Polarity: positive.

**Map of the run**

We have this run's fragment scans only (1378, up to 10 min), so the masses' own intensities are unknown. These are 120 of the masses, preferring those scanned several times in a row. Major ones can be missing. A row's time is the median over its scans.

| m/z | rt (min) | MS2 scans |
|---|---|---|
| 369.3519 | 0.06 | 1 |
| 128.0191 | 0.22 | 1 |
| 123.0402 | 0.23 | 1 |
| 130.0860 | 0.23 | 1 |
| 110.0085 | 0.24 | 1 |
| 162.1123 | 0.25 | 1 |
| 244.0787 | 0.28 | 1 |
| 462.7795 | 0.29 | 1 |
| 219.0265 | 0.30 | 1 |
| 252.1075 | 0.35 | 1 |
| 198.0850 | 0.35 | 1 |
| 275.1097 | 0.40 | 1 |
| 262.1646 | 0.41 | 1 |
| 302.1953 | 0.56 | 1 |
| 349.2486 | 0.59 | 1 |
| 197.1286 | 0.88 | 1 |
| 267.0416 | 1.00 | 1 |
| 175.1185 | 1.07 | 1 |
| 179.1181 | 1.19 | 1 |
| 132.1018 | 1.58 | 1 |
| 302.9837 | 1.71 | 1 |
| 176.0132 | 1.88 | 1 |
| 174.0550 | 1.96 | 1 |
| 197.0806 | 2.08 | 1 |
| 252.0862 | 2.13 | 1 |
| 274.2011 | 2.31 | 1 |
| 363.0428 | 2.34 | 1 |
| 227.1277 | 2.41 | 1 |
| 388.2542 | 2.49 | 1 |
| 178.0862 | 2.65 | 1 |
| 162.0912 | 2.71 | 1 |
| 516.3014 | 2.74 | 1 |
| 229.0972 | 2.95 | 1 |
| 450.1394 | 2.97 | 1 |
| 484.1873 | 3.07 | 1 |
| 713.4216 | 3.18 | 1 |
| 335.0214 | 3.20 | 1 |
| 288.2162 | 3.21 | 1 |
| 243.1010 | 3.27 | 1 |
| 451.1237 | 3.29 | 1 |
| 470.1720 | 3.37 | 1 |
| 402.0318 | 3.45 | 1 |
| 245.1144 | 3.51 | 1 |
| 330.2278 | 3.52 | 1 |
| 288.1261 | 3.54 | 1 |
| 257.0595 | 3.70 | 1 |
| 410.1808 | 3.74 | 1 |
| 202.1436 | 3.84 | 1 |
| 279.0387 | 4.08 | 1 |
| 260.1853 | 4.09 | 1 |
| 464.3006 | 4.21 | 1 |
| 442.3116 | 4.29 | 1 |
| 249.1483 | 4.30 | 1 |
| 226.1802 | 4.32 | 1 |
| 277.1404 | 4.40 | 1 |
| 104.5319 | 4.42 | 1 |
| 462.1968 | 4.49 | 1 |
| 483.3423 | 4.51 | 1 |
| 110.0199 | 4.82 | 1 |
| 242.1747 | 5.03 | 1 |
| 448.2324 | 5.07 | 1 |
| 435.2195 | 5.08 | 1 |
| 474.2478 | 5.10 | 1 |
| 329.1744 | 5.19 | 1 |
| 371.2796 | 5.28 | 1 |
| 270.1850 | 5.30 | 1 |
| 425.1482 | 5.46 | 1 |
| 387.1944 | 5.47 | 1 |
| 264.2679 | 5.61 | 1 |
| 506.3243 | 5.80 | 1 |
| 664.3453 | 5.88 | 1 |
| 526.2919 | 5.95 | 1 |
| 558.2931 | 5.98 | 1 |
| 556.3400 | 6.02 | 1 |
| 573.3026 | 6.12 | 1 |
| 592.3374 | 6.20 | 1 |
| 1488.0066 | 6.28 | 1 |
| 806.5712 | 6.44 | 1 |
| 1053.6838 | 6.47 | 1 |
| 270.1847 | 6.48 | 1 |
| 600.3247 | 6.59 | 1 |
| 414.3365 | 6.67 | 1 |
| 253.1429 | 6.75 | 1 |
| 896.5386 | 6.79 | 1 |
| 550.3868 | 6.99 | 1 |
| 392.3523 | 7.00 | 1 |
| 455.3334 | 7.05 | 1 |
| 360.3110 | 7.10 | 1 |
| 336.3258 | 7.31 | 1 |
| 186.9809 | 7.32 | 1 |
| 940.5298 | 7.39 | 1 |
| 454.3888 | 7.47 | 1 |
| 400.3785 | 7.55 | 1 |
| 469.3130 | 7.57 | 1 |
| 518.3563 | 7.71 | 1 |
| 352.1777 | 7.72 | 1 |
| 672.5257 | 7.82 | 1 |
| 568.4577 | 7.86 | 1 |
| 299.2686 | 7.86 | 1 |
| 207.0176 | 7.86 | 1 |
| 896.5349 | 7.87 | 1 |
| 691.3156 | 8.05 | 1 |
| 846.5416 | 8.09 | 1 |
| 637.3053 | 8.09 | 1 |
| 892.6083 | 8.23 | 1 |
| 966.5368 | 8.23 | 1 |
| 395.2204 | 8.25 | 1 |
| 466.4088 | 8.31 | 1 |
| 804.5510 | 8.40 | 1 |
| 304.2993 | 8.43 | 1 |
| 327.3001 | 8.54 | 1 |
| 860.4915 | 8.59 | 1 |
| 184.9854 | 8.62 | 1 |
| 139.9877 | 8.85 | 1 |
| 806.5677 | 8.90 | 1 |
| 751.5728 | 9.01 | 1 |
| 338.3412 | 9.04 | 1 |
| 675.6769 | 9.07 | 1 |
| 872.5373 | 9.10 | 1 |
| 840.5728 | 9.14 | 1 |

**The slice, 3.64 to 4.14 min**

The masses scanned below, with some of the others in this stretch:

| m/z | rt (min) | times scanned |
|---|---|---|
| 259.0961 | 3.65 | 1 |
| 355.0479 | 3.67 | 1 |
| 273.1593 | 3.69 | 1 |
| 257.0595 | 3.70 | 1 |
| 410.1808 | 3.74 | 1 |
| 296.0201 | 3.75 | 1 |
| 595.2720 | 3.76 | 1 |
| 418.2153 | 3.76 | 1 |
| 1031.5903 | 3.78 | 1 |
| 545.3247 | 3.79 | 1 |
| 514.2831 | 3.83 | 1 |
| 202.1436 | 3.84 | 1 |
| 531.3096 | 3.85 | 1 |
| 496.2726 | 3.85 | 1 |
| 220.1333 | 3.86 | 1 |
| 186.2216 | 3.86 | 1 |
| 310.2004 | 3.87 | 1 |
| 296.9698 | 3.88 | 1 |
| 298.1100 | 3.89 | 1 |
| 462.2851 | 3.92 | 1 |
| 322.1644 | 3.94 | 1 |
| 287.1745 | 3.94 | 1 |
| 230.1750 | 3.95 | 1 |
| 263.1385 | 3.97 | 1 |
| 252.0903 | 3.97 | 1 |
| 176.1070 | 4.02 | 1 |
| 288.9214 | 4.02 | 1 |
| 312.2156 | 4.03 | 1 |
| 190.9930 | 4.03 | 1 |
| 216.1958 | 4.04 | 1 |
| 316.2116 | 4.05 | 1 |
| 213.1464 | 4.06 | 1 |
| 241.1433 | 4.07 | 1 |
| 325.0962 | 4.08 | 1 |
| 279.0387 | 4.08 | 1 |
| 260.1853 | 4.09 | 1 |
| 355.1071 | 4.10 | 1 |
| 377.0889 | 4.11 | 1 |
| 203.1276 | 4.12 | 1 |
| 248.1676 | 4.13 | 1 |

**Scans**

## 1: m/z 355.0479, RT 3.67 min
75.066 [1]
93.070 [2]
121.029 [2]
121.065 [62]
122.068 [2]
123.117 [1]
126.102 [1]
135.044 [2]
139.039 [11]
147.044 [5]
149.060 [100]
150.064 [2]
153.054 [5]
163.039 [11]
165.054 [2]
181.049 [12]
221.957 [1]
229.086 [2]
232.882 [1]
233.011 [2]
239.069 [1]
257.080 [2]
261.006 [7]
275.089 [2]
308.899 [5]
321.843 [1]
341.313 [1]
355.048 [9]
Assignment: Formula C15H14O8S ([M+H]+), rings plus double bonds: 9. No structure assigned.
Assigned peaks: 355.048 C15H15O8S+ precursor | 261.006 C9H9O7S+ loss of C6H6O | 181.049 C9H9O4+ | 163.039 C9H7O3+ | 153.054 C8H9O3+ | 149.060 C9H9O2+ | 147.044 C9H7O2+ | 139.039 C7H7O3+ | 121.065 C8H9O+

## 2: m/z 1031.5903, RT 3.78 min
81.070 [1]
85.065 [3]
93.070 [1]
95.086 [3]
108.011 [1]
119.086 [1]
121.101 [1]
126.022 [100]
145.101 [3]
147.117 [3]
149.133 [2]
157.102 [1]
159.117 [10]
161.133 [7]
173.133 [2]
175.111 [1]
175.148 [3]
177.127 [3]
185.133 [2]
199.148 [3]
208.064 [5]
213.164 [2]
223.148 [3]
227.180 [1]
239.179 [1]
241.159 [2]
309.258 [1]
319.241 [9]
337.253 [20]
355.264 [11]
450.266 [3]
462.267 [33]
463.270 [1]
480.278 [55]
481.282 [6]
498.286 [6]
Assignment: Composition C52H91N2O14S2+; not identified further. Confidence 1.00. Likely class: Steroids and steroid derivatives.
Assigned peaks: 480.278 C26H42NO5S+ | 462.267 C26H40NO4S+ | 355.264 C24H35O2+ | 208.064 C7H14NO4S+ | 161.133 C12H17+ | 159.117 C12H15+ | 126.022 C2H8NO3S+

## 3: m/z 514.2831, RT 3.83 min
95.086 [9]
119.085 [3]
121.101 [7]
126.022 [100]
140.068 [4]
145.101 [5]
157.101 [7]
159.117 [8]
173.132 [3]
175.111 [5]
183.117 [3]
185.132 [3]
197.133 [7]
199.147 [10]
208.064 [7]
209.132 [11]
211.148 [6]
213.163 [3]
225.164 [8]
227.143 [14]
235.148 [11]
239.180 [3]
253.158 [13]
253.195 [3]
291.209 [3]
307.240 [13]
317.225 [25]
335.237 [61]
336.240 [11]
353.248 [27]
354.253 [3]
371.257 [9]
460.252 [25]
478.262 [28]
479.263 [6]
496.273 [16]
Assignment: Tentatively 7-oxo-taurodeoxycholate, CC(CCC(=O)NCCS(=O)(=O)O)C1CCC2C3C(=O)CC4CC(O)CCC4(C)C3CC(O)C12C (C26H43NO7S, [M+H]+). Confidence 0.54. Likely class: Steroids and steroid derivatives.
Assigned peaks: 496.273 C26H42NO6S+ loss of H2O | 478.262 C26H40NO5S+ loss of 2 H2O | 460.252 C26H38NO4S+ loss of 3 H2O | 371.257 C24H35O3+ | 353.248 C24H33O2+ | 335.237 C24H31O+ | 317.225 C24H29+ | 253.158 C18H21O+ | 235.148 C18H19+ | 227.143 C16H19O+ | 225.164 C17H21+ | 211.148 C16H19+ | 209.132 C16H17+ | 208.064 C7H14NO4S+ | 199.147 C15H19+ | 197.133 C15H17+ | 175.111 C12H15O+ | 159.117 C12H15+ | 157.101 C12H13+ | 145.101 C11H13+ | 126.022 C2H8NO3S+ | 121.101 C9H13+ | 95.086 C7H11+
Possible structures for C26H43NO7S [M+H]+ (probability): 54% 7-oxo-taurodeoxycholate, CC(CCC(=O)NCCS(=O)(=O)O)C1CCC2C3C(=O)CC4CC(O)CCC4(C)C3CC(O)C12C | 46% not listed

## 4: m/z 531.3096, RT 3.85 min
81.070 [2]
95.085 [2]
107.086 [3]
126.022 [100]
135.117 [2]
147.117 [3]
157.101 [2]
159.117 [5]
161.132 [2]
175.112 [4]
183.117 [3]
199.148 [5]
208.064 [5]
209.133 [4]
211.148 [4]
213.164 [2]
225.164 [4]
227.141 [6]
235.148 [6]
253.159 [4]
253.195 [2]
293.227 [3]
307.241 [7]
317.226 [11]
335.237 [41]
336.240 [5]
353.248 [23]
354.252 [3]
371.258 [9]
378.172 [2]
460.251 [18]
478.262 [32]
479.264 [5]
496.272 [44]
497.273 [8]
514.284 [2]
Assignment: Appears at about the same time as scan 3, and together they fit one molecule, C26H43NO7S, as [M+H]+ there and [M+NH4]+ here. So this ion is probably C26H47N2O7S+.
Assigned peaks: 514.284 C26H44NO7S+ loss of NH3 | 496.272 C26H42NO6S+ loss of H2O + NH3 | 478.262 C26H40NO5S+ loss of 2 H2O + NH3 | 460.251 C26H38NO4S+ | 307.241 C15H35N2O2S+ | 225.164 C17H21+ | 213.164 C16H21+ | 211.148 C16H19+ | 209.133 C16H17+ | 199.148 C15H19+ | 183.117 C14H15+ | 161.132 C12H17+ | 159.117 C12H15+ | 157.101 C12H13+ | 147.117 C11H15+ | 135.117 C10H15+ | 126.022 C2H8NO3S+ | 107.086 C8H11+ | 95.085 C7H11+ | 81.070 C6H9+

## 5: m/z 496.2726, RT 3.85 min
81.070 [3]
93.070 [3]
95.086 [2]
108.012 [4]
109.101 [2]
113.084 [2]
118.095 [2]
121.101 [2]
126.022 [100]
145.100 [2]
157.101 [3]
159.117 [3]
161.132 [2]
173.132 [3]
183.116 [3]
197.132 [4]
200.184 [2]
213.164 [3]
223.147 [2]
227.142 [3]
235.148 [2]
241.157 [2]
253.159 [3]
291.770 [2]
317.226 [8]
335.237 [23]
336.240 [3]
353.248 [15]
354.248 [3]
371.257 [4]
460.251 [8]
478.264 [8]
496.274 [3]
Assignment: Comes out with scan 3, and together they fit one molecule, C26H43NO7S, as [M+H]+ there and [M+H-H2O]+ here. So this ion is probably C26H42NO6S+.
Assigned peaks: 496.274 C26H42NO6S+ precursor | 460.251 C26H38NO4S+ loss of 2 H2O | 353.248 C24H33O2+ | 335.237 C24H31O+ | 317.226 C24H29+ | 126.022 C2H8NO3S+

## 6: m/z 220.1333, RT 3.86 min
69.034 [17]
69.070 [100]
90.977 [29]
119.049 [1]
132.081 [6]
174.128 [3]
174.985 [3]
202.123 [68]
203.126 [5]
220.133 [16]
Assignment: Ion C13H18NO2+, likely [M+H]+ of C13H17NO2; structure open. Confidence 0.90.
Assigned peaks: 220.133 C13H18NO2+ precursor | 202.123 C13H16NO+ loss of H2O | 132.081 C9H10N+ loss of C4H8O2 | 69.070 C5H9+ | 69.034 C4H5O+

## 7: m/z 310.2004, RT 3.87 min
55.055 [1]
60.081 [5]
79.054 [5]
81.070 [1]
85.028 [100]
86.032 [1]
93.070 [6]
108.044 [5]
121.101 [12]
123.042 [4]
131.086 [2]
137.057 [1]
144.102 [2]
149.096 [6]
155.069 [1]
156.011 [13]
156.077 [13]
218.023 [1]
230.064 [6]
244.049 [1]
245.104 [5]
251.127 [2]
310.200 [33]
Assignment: CAR 10:3, C17H27NO4, [M+H]+; acylcarnitine by its class-specific fragments. The chain is known only by its carbons and double bonds.
Assigned peaks: 310.200 C17H28NO4+ precursor | 149.096 C10H13O+ | 121.101 C9H13+ | 108.044 C6H6NO+ | 93.070 C7H9+ | 85.028 C4H5O2+ | 79.054 C6H7+ | 60.081 C3H10N+

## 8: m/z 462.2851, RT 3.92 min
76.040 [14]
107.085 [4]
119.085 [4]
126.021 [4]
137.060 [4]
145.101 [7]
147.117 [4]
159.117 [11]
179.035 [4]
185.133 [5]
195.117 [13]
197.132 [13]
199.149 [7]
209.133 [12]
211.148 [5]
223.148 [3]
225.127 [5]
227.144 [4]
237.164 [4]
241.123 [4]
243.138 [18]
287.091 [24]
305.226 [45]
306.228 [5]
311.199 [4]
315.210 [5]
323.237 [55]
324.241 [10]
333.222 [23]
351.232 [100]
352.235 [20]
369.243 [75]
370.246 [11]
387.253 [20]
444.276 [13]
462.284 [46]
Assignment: Composition C26H40NO6+; not identified further. Confidence 0.96. Likely class: Steroids and steroid derivatives.
Assigned peaks: 462.284 C26H40NO6+ precursor | 444.276 C26H38NO5+ loss of H2O | 387.253 C24H35O4+ loss of C2H5NO2 | 369.243 C24H33O3+ loss of C2H7NO3 | 351.232 C24H31O2+ | 333.222 C24H29O+ | 323.237 C23H31O+ | 315.210 C24H27+ | 305.226 C23H29+ | 243.138 C16H19O2+ | 227.144 C16H19O+ | 225.127 C16H17O+ | 211.148 C16H19+ | 209.133 C16H17+ | 199.149 C15H19+ | 197.132 C15H17+ | 195.117 C15H15+ | 185.133 C14H17+ | 179.035 C9H7O4+ | 159.117 C12H15+ | 147.117 C11H15+ | 145.101 C11H13+ | 137.060 C8H9O2+ | 76.040 C2H6NO2+

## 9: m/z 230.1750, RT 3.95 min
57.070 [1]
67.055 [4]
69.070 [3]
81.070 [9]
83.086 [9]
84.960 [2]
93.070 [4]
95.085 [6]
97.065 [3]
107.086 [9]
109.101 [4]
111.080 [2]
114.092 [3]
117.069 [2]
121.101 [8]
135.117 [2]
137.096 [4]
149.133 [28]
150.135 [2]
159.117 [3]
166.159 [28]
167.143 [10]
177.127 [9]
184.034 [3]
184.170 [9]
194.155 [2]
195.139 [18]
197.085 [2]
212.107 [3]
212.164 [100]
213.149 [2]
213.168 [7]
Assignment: Ion C12H24NO3+, likely [M+H]+ of C12H23NO3; structure open. Confidence 0.97. Likely class: Fatty Acyls.
Assigned peaks: 212.164 C12H22NO2+ loss of H2O | 195.139 C12H19O2+ loss of H2O + NH3 | 184.170 C11H22NO+ loss of CH2O2 | 177.127 C12H17O+ loss of 2 H2O + NH3 | 167.143 C11H19O+ loss of CH5NO2 | 166.159 C11H20N+ loss of CH2O2 + H2O | 149.133 C11H17+ | 121.101 C9H13+ | 107.086 C8H11+ | 95.085 C7H11+ | 93.070 C7H9+ | 83.086 C6H11+ | 81.070 C6H9+
Possible structures for C12H23NO3 [M+H]+ (probability): 21% 12-amino-12-oxododecanoic acid, NC(=O)CCCCCCCCCCC(=O)O (in silico) | 79% not listed

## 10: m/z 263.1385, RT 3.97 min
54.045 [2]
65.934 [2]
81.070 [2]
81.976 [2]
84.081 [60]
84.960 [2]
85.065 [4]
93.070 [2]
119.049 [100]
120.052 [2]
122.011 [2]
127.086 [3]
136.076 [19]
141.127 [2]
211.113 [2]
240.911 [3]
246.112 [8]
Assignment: Formula only (level 4): ion C14H19N2O3+; adduct uncertain.
Assigned peaks: 246.112 C14H16NO3+ loss of NH3 | 136.076 C8H10NO+ | 119.049 C8H7O+ | 84.081 C5H10N+

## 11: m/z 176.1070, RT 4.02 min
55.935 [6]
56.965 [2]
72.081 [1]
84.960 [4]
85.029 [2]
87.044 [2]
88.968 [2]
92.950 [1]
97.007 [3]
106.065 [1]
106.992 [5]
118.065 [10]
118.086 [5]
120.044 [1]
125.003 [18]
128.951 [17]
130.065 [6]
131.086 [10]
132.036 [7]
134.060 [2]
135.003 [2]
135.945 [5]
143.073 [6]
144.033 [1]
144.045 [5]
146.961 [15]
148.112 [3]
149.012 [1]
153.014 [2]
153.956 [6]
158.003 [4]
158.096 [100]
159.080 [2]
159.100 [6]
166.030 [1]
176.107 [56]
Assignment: Composition C11H14NO+; not identified further. Confidence 0.98.
Assigned peaks: 176.107 C11H14NO+ precursor | 158.096 C11H12N+ loss of H2O | 131.086 C10H11+ loss of CH3NO | 130.065 C9H8N+ loss of C2H6O | 118.065 C8H8N+ loss of C3H6O

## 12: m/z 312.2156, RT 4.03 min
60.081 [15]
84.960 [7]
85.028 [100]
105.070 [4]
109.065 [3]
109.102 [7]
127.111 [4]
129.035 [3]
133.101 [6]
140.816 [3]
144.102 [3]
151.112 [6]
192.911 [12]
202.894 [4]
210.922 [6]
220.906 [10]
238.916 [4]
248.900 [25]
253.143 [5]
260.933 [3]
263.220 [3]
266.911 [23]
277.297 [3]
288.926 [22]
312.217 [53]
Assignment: Lipid: CAR 10:2 (C17H29NO4, [M+H]+).
Assigned peaks: 312.217 C17H30NO4+ precursor | 253.143 C14H21O4+ loss of C3H9N | 151.112 C10H15O+ | 133.101 C10H13+ | 109.102 C8H13+ | 85.028 C4H5O2+ | 60.081 C3H10N+

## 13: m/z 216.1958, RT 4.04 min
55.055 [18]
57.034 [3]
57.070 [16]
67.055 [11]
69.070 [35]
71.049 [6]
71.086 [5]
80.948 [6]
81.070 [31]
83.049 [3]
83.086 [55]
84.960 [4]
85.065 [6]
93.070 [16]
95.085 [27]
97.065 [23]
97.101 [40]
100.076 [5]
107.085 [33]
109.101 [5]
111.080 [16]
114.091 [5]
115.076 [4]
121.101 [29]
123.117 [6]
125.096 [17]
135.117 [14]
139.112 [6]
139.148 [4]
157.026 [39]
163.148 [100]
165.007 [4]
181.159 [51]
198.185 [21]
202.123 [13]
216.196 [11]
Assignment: Composition C12H26NO2+; not identified further. Confidence 1.00. Likely class: Fatty Acyls.
Assigned peaks: 216.196 C12H26NO2+ precursor | 198.185 C12H24NO+ loss of H2O | 181.159 C12H21O+ loss of H2O + NH3 | 163.148 C12H19+ loss of 2 H2O + NH3 | 139.112 C9H15O+ | 135.117 C10H15+ | 123.117 C9H15+ | 121.101 C9H13+ | 114.091 C6H12NO+ | 111.080 C7H11O+ | 109.101 C8H13+ | 107.085 C8H11+ | 100.076 C5H10NO+ | 97.101 C7H13+ | 97.065 C6H9O+ | 95.085 C7H11+ | 93.070 C7H9+ | 85.065 C5H9O+ | 83.086 C6H11+ | 81.070 C6H9+ | 71.086 C5H11+ | 71.049 C4H7O+ | 69.070 C5H9+ | 67.055 C5H7+ | 57.070 C4H9+ | 55.055 C4H7+

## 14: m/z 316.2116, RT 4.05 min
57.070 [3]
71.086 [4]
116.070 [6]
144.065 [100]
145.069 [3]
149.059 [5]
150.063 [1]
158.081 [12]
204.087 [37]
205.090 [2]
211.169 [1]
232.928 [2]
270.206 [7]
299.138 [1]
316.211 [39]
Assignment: Ion C16H30NO5+, likely [M+H]+ of C16H29NO5; structure open. Confidence 0.99. Likely class: Carboxylic acids and derivatives.
Assigned peaks: 316.211 C16H30NO5+ precursor | 270.206 C15H28NO3+ loss of CH2O2 | 204.087 C8H14NO5+ | 158.081 C7H12NO3+ | 149.059 C9H9O2+ | 144.065 C6H10NO3+ | 116.070 C5H10NO2+ | 71.086 C5H11+

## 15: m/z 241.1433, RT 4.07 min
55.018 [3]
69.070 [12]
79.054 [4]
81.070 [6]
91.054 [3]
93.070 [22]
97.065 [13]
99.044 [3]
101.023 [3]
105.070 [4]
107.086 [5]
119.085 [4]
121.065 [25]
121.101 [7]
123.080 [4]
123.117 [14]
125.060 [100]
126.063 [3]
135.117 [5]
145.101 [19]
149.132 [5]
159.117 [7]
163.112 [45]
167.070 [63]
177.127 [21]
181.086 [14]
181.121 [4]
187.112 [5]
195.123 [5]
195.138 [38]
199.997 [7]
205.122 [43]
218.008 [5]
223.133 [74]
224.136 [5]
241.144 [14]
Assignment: Ion C13H21O4+, likely [M+H]+ of C13H20O4; structure open. Confidence 0.93.
Assigned peaks: 241.144 C13H21O4+ precursor | 223.133 C13H19O3+ loss of H2O | 205.122 C13H17O2+ loss of 2 H2O | 195.138 C12H19O2+ loss of CH2O2 | 187.112 C13H15O+ loss of 3 H2O | 181.121 C11H17O2+ loss of C2H4O2 | 181.086 C10H13O3+ loss of C3H8O | 177.127 C12H17O+ loss of CH2O2 + H2O | 167.070 C9H11O3+ loss of C4H10O | 163.112 C11H15O+ loss of C2H6O3 | 159.117 C12H15+ | 149.132 C11H17+ loss of C2H4O4 | 145.101 C11H13+ | 135.117 C10H15+ | 125.060 C7H9O2+ | 123.117 C9H15+ | 123.080 C8H11O+ | 121.101 C9H13+ | 121.065 C8H9O+ | 107.086 C8H11+ | 97.065 C6H9O+ | 93.070 C7H9+ | 81.070 C6H9+ | 69.070 C5H9+

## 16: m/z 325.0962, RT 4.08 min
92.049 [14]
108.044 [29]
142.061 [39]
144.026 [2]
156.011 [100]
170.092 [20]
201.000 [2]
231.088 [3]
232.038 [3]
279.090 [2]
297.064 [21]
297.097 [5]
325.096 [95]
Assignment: Ion C13H17N4O4S+, likely [M+H]+ of C13H16N4O4S; structure open. Confidence 1.00. Likely class: Benzene and substituted derivatives.
Assigned peaks: 325.096 C13H17N4O4S+ precursor | 297.064 C11H13N4O4S+ loss of C2H4 | 170.092 C7H12N3O2+ | 156.011 C6H6NO2S+ | 142.061 C5H8N3O2+ | 108.044 C6H6NO+ | 92.049 C6H6N+
Possible structures for C13H16N4O4S [M+H]+ (probability): 9% CCOc1nc(NS(=O)(=O)c2ccc(N)cc2)cc(OC)n1 (in silico) | 5% CCOc1cc(NS(=O)(=O)c2ccc(N)cc2)nc(OC)n1 (in silico) | 3% CCOc1cc(OC)nc(NS(=O)(=O)c2ccc(N)cc2)n1 (in silico) | 83% not listed

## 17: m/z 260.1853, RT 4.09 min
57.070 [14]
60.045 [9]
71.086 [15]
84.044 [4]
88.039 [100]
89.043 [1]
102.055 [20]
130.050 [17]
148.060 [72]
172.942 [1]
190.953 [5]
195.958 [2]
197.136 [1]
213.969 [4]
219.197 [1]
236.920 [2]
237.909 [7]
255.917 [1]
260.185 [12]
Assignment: Composition C13H26NO4+; not identified further. Confidence 1.00. Likely class: Carboxylic acids and derivatives.
Assigned peaks: 260.185 C13H26NO4+ precursor | 148.060 C5H10NO4+ | 130.050 C5H8NO3+ | 102.055 C4H8NO2+ | 88.039 C3H6NO2+ | 84.044 C4H6NO+ | 71.086 C5H11+ | 60.045 C2H6NO+ | 57.070 C4H9+

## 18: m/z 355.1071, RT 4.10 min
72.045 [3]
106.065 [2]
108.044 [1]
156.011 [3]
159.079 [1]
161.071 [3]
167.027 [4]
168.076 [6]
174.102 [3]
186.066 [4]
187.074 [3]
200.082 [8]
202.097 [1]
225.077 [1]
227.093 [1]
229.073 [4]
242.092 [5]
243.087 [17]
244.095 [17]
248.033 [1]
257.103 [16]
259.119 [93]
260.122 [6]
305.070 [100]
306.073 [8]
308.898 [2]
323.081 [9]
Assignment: Ion C14H19N4O5S+, likely [M+H]+ of C14H18N4O5S; structure open. Confidence 0.97.
Assigned peaks: 323.081 C13H15N4O4S+ loss of CH4O | 305.070 C13H13N4O3S+ | 259.119 C13H15N4O2+ loss of CH4O3S | 257.103 C13H13N4O2+ | 244.095 C12H12N4O2+• | 243.087 C12H11N4O2+ | 242.092 C13H12N3O2+ | 200.082 C11H10N3O+ | 186.066 C10H8N3O+ | 168.076 C7H10N3O2+

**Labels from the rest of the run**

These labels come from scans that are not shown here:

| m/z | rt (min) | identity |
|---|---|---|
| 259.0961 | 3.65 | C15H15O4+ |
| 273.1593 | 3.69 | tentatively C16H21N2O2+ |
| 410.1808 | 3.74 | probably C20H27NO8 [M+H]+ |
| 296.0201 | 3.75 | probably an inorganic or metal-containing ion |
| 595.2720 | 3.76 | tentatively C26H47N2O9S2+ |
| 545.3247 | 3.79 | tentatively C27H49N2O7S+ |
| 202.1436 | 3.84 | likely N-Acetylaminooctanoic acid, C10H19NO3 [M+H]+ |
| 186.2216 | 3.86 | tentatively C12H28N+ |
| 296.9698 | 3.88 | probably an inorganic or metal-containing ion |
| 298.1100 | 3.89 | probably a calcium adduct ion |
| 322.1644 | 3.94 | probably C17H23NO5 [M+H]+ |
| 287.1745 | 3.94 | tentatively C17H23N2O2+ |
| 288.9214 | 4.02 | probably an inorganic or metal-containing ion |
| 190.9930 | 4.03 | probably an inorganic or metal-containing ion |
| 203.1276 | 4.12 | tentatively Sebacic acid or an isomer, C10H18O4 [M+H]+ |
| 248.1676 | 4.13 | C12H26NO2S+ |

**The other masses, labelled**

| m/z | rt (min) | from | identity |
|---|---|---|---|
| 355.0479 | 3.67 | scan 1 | probably C15H14O8S [M+H]+ |
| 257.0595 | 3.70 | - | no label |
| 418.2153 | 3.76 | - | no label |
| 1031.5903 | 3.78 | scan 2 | C52H91N2O14S2+ |
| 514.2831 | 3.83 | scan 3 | tentatively 7-oxo-taurodeoxycholate, C26H43NO7S [M+H]+ |
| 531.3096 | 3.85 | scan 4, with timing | probably [M+NH4]+ of the molecule that gives 514.2831 (tentatively 7-oxo-taurodeoxycholate) |
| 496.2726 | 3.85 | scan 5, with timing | probably [M+H-H2O]+ of the molecule that gives 514.2831 (tentatively 7-oxo-taurodeoxycholate) |
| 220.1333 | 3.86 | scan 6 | probably C13H17NO2 [M+H]+ |
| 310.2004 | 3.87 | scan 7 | CAR 10:3, C17H27NO4 [M+H]+ |
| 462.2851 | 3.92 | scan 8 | C26H40NO6+ |
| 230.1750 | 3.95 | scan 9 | probably C12H23NO3 [M+H]+ |
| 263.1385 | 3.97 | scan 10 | C14H19N2O3+ |
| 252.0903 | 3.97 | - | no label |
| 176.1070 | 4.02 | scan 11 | C11H14NO+ |
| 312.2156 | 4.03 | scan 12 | CAR 10:2, C17H29NO4 [M+H]+ |
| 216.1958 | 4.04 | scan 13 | C12H26NO2+ |
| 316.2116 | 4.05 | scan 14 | probably C16H29NO5 [M+H]+ |
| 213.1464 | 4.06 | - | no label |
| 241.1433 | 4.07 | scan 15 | probably C13H20O4 [M+H]+ |
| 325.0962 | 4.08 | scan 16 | probably C13H16N4O4S [M+H]+ |
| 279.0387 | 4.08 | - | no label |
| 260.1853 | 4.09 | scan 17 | C13H26NO4+ |
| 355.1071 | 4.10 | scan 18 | probably C14H18N4O5S [M+H]+ |
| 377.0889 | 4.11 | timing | probably [M+Na]+ of the molecule that gives 355.1071 (C14H18N4O5S) |

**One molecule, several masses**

- At 3.83 min, 3 masses probably come from one molecule, tentatively 7-oxo-taurodeoxycholate (C26H43NO7S): 514.2831 [M+H]+, 531.3096 [M+NH4]+ and 496.2726 [M+H-H2O]+.
- At 4.10 min, 2 masses probably come from one molecule, C14H18N4O5S: 355.1071 [M+H]+ and 377.0889 [M+Na]+.